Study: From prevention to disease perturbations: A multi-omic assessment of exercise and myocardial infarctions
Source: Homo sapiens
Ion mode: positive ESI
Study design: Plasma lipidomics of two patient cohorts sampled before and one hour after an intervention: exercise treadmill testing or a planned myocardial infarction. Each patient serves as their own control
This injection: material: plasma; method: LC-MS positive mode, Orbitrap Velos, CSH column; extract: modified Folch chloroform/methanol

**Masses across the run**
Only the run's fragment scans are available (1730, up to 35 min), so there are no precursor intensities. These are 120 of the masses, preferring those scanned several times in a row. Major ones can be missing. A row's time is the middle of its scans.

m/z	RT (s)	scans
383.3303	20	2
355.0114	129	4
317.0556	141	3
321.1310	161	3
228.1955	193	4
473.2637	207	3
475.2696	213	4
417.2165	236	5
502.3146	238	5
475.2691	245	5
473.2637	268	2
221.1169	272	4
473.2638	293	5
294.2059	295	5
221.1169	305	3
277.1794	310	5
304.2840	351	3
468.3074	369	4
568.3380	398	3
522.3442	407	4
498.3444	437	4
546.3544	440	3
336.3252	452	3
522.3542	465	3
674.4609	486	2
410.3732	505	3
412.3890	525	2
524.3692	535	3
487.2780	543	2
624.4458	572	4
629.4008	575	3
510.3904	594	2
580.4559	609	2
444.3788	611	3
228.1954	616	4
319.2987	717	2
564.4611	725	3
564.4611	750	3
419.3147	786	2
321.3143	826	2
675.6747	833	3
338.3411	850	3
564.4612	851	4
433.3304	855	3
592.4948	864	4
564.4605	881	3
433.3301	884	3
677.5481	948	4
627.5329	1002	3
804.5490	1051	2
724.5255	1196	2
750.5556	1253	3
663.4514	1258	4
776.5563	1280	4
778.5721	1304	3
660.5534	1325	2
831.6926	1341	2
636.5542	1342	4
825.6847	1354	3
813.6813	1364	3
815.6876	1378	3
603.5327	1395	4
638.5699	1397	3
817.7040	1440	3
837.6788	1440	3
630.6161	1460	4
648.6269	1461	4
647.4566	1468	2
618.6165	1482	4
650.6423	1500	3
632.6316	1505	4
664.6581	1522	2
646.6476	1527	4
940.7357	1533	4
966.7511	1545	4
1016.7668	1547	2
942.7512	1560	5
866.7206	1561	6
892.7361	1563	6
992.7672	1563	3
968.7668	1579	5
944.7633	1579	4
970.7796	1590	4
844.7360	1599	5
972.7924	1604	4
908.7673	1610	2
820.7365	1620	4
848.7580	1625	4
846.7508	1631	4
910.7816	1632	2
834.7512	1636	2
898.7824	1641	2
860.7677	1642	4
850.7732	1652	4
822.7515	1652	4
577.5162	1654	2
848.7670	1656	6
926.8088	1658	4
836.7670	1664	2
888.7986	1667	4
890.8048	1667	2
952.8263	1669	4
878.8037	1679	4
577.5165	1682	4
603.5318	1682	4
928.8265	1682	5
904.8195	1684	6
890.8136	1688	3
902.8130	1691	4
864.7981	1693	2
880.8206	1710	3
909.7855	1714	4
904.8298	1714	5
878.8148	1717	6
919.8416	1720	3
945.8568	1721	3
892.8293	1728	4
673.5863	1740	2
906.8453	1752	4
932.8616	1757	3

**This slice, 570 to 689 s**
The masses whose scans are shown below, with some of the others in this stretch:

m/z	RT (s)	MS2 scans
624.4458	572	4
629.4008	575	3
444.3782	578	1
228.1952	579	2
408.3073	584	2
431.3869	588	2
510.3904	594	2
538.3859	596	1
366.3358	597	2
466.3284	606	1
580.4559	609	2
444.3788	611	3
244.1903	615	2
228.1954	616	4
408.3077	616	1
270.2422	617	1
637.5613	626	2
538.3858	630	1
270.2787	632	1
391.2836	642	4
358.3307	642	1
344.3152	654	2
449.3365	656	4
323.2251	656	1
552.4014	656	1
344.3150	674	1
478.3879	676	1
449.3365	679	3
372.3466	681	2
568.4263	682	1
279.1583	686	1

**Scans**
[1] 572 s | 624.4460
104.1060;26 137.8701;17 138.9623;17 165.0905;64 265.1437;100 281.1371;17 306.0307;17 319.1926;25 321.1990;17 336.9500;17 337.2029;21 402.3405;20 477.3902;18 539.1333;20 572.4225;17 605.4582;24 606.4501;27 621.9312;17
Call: Ion formula probably C35H62NO8+. A better scan would help confirm this.

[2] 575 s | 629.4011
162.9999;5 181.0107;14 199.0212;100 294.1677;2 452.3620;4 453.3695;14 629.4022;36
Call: C35H58NaO8+; most likely C35H58O8 as [M+Na]+. No structure assigned.
Fragment ions: 162.9999 C6H4NaO4+; 181.0107 C6H6NaO5+; 199.0212 C6H8NaO6+; 453.3695 C29H50NaO2+; 629.4022 C35H58NaO8+ (precursor)
Possible structures for C35H58O8 [M+Na]+ (probability): Cc1c(C)c2c(c(C)c1OC1OC(C(=O)O)C(O)C(O)C1O)CCC(C)(CCCC(C)CCCC(C)CCCC(C)C)O2 (in silico): 0.14; something else: 0.86

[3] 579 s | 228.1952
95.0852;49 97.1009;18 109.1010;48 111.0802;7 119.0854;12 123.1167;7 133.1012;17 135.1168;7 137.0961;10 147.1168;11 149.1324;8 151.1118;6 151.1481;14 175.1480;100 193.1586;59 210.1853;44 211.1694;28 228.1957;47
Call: Composition C13H26NO2+; not identified further. Likely class: Fatty Acyls.
Fragment ions: 95.0852 C7H11+; 97.1009 C7H13+; 109.1010 C8H13+; 111.0802 C7H11O+; 119.0854 C9H11+; 123.1167 C9H15+; 133.1012 C10H13+; 135.1168 C10H15+; 147.1168 C11H15+; 149.1324 C11H17+; 151.1118 C10H15O+; 151.1481 C11H19+ (loss of C2H7NO2); 175.1480 C13H19+ (loss of 2 H2O + NH3); 193.1586 C13H21O+ (loss of H2O + NH3); 210.1853 C13H24NO+ (loss of H2O); 211.1694 C13H23O2+ (loss of NH3); 228.1957 C13H26NO2+ (precursor)

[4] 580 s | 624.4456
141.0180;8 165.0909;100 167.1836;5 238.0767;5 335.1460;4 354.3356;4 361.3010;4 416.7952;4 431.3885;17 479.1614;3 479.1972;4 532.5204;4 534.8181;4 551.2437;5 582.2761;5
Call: Elutes with scan 2, and together they fit one molecule, C35H58O8, as [M+Na]+ there and [M+NH4]+ here. So this ion is probably C35H62NO8+.
Fragment ions: 141.0180 C6H5O4+; 165.0909 C10H13O2+; 354.3356 C22H44NO2+; 431.3885 C29H51O2+
Possible structures for C35H58O8 [M+NH4]+ (probability): Cc1c(C)c2c(c(C)c1OC1OC(C(=O)O)C(O)C(O)C1O)CCC(C)(CCCC(C)CCCC(C)CCCC(C)C)O2 (in silico): 0.21; something else: 0.79

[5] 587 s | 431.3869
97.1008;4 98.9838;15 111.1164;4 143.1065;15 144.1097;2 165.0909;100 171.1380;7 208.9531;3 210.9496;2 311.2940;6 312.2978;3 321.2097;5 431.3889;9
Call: Composition C29H51O2+; not identified further.
Fragment ions: 97.1008 C7H13+; 111.1164 C8H15+; 143.1065 C8H15O2+; 165.0909 C10H13O2+; 171.1380 C10H19O2+; 311.2940 C20H39O2+; 431.3889 C29H51O2+ (precursor)

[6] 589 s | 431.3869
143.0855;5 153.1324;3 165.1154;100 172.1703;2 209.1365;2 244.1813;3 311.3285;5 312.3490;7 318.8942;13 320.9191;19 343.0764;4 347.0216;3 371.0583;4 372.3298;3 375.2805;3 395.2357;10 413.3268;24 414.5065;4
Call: Composition C29H51O2+; not identified further. A better scan would help confirm this. Some main peaks are unassigned, so the spectrum may be mixed.

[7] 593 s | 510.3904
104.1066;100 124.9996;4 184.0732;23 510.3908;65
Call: Probably LPC O-18:0, C26H56NO6P, as [M+H]+.
Fragment ions: 104.1066 C5H14NO+; 124.9996 C2H6O4P+; 184.0732 C5H15NO4P+; 510.3908 C26H57NO6P+ (precursor)

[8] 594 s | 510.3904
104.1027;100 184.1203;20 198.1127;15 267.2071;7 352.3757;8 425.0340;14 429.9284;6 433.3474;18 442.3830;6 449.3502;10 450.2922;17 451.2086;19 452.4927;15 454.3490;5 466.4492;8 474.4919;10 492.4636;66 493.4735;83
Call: Ion formula probably C26H57NO6P+. Some main peaks are unassigned, so the spectrum may be mixed.

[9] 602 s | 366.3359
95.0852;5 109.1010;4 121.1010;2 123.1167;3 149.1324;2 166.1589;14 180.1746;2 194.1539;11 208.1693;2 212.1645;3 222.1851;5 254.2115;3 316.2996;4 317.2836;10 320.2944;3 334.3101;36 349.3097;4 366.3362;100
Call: Composition C23H44NO2+; not identified further.
Fragment ions: 95.0852 C7H11+; 109.1010 C8H13+; 121.1010 C9H13+; 123.1167 C9H15+; 149.1324 C11H17+; 166.1589 C11H20N+; 180.1746 C12H22N+; 194.1539 C12H20NO+; 208.1693 C13H22NO+; 212.1645 C12H22NO2+; 222.1851 C14H24NO+; 254.2115 C15H28NO2+; 316.2996 C22H38N+; 317.2836 C22H37O+; 320.2944 C21H38NO+ (loss of C2H6O); 334.3101 C22H40NO+ (loss of CH4O); 349.3097 C23H41O2+ (loss of NH3); 366.3362 C23H44NO2+ (precursor)

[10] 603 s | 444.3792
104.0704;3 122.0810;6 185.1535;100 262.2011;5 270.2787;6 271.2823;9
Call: Fragments with one fitting formula: 122.0810 C4H12NO3+. Tentative formulas, best first: C24H50N3O4+, score 0.13. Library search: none.

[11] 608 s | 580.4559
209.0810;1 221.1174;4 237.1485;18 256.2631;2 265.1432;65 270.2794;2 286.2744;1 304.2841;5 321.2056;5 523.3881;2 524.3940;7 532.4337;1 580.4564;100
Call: Ion formula probably C34H62NO6+. A better scan would help confirm this.
Fragment ions: 221.1174 C13H17O3+; 237.1485 C14H21O3+; 265.1432 C15H21O4+; 304.2841 C17H38NO3+; 321.2056 C19H29O4+; 524.3940 C30H54NO6+ (loss of C4H8); 580.4564 C34H62NO6+ (precursor)

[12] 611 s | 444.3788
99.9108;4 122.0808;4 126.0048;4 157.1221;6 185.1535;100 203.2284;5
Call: Fragments with one fitting formula: 157.1221 C9H17O2+. Tentative formulas, best first: C24H50N3O4+, score 0.38. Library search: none.

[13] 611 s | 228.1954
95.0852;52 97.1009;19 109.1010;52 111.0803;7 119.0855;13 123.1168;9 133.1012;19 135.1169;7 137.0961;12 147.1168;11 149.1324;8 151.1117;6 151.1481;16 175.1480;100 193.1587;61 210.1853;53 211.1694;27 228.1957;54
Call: Composition C13H26NO2+; not identified further. Likely class: Fatty Acyls.
Fragment ions: 95.0852 C7H11+; 97.1009 C7H13+; 109.1010 C8H13+; 111.0803 C7H11O+; 119.0855 C9H11+; 123.1168 C9H15+; 133.1012 C10H13+; 135.1169 C10H15+; 147.1168 C11H15+; 149.1324 C11H17+; 151.1117 C10H15O+; 151.1481 C11H19+ (loss of C2H7NO2); 175.1480 C13H19+ (loss of 2 H2O + NH3); 193.1587 C13H21O+ (loss of H2O + NH3); 210.1853 C13H24NO+ (loss of H2O); 211.1694 C13H23O2+ (loss of NH3); 228.1957 C13H26NO2+ (precursor)

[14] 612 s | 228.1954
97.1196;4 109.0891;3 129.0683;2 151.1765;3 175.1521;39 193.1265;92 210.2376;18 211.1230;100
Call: Ion formula probably C13H26NO2+. A better scan would help confirm this. Some main peaks are unassigned, so the spectrum may be mixed.

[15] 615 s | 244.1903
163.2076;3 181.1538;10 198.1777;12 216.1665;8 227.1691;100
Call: Composition C13H26NO3+; not identified further. A better scan would help confirm this. Some main peaks are unassigned, so the spectrum may be mixed.

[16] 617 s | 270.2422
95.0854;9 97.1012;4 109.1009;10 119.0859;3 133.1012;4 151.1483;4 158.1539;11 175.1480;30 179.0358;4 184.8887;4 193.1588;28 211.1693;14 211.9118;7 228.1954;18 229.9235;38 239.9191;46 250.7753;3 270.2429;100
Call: Neutral losses: C3H6 to 228.1954, C3H9N to 211.1693. Fragments with one fitting formula: 158.1539 C9H20NO+, 151.1483 C11H19+, 109.1009 C8H13+, 97.1012 C7H13+, 95.0854 C7H11+. No formula scored well. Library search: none.

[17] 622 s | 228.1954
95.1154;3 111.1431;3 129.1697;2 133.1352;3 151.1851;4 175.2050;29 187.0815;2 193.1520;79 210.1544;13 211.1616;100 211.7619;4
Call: Ion formula probably C13H26NO2+. A better scan would help confirm this. Some main peaks are unassigned, so the spectrum may be mixed.

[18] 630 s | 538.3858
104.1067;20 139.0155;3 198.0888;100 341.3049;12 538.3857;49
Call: C27H57NO7P+; most likely C27H56NO7P as [M+H]+. No structure assigned. Likely class: Glycerophospholipids.
Fragment ions: 104.1067 C5H14NO+; 198.0888 C6H17NO4P+; 341.3049 C21H41O3+; 538.3857 C27H57NO7P+ (precursor)
Possible structures (probability): CCCCCCCCCCCCCCCCOCC(COP(=O)([O-])OCCC[N+](C)(C)C)OC(C)=O as [M+H]+: 0.07; CCCCCCCCCCCCCCCCOCC(COP(=O)(OC)OCC[N+](C)(C)C)OC(C)=O as [M]+: 0.04; CCCCCCCCCCCCCCCCCC(=O)OCC(O)COP(=O)([O-])OCCC[N+](C)(C)C as [M+H]+: 0.04; something else: 0.85

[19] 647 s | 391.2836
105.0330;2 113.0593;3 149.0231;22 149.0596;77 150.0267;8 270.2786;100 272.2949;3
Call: Composition C24H39O4+; not identified further. A better scan would help confirm this. Some main peaks are unassigned, so the spectrum may be mixed.

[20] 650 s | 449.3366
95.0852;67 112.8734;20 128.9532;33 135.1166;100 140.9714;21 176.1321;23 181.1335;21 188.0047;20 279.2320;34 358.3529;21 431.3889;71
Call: Ion formula probably C26H45N2O4+.
Fragment ions: 95.0852 C7H11+; 135.1166 C10H15+; 181.1335 C10H17N2O+; 279.2320 C18H31O2+

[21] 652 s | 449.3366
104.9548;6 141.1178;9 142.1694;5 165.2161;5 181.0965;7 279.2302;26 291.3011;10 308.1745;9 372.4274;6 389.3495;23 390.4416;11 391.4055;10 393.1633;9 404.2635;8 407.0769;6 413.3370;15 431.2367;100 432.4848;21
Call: Ion formula probably C26H45N2O4+. A better scan would help confirm this.

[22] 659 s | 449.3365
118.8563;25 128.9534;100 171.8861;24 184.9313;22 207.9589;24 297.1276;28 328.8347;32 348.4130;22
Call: Ion formula probably C26H45N2O4+. A better scan would help confirm this.

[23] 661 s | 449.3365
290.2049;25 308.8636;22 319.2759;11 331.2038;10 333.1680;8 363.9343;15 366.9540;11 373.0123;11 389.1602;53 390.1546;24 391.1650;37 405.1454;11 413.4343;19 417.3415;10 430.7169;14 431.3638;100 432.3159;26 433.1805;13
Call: Ion formula probably C26H45N2O4+. A better scan would help confirm this. Some main peaks are unassigned, so the spectrum may be mixed.

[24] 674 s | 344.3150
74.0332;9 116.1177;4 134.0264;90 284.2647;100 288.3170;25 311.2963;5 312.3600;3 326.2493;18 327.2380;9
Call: Composition C20H42NO3+; not identified further. A better scan would help confirm this.

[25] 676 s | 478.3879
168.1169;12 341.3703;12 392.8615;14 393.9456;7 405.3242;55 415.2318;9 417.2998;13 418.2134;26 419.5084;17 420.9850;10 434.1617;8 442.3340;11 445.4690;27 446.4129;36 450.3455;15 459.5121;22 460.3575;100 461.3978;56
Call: Ion formula probably C29H52NO4+. A better scan would help confirm this.

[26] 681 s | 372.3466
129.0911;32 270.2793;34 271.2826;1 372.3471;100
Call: Composition C22H46NO3+; not identified further. A better scan would help confirm this.
Fragment ions: 129.0911 C7H13O2+; 270.2793 C17H36NO+; 372.3471 C22H46NO3+ (precursor)

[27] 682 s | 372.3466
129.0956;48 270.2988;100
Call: Ion formula probably C22H46NO3+. A better scan would help confirm this.

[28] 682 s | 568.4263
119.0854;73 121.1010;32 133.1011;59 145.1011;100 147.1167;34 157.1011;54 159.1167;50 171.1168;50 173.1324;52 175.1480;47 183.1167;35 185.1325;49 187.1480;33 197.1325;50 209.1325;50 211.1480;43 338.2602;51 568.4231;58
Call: Fragments with one fitting formula: 173.1324 C13H17+, 171.1168 C13H15+, 159.1167 C12H15+, 157.1011 C12H13+, 147.1167 C11H15+, 145.1011 C11H13+, 133.1011 C10H13+, 121.1010 C9H13+, 119.0854 C9H11+. Tentative formulas, best first: C36H59NO2P+, score 0.15. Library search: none.

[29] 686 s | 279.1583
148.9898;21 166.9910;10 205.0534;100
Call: Ion formula probably C16H23O4+. A better scan would help confirm this. Some main peaks are unassigned, so the spectrum may be mixed.

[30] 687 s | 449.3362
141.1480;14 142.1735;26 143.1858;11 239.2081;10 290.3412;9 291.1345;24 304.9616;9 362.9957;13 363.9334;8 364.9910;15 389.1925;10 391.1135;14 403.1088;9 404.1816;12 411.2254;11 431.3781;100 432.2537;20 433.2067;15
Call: Ion formula probably C26H45N2O4+. A better scan would help confirm this. Some main peaks are unassigned, so the spectrum may be mixed.

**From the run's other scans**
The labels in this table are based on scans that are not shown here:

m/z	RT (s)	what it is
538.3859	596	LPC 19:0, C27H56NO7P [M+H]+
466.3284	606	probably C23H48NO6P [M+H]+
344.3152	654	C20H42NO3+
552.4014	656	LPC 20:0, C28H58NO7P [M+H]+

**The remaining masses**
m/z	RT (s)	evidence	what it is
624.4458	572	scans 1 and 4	probably C35H58O8 [M+NH4]+
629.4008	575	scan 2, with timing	probably [M+Na]+ of the molecule that gives 624.4458 (C35H58O8)
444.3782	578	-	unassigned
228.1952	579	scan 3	C13H26NO2+
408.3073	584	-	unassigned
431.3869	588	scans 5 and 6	C29H51O2+
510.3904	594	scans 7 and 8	likely LPC O-18:0, C26H56NO6P [M+H]+
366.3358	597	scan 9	C23H44NO2+
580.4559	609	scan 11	tentatively C34H62NO6+
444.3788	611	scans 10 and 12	unassigned
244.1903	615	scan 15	probably C13H26NO3+ (the spectrum may be mixed)
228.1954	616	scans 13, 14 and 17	C13H26NO2+
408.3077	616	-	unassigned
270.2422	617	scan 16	unassigned
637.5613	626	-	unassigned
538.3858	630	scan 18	probably C27H56NO7P [M+H]+
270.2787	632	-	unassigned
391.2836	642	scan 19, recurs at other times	probably C24H39O4+ (the spectrum may be mixed) (perhaps background, or a peak's tail)
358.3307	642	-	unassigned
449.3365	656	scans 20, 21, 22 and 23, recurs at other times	tentatively C26H45N2O4+ (perhaps background, or a peak's tail)
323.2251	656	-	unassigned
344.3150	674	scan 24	probably C20H42NO3+
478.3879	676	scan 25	tentatively C29H52NO4+
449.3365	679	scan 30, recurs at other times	tentatively C26H45N2O4+ (the spectrum may be mixed) (perhaps background, or a peak's tail)
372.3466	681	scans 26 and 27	probably C22H46NO3+
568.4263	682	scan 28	unassigned
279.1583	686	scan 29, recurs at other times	tentatively C16H23O4+ (the spectrum may be mixed) (perhaps background, or a peak's tail)

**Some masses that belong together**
- At 572 s, 2 masses probably come from one molecule, C35H58O8: 624.4458 [M+NH4]+ and 629.4008 [M+Na]+.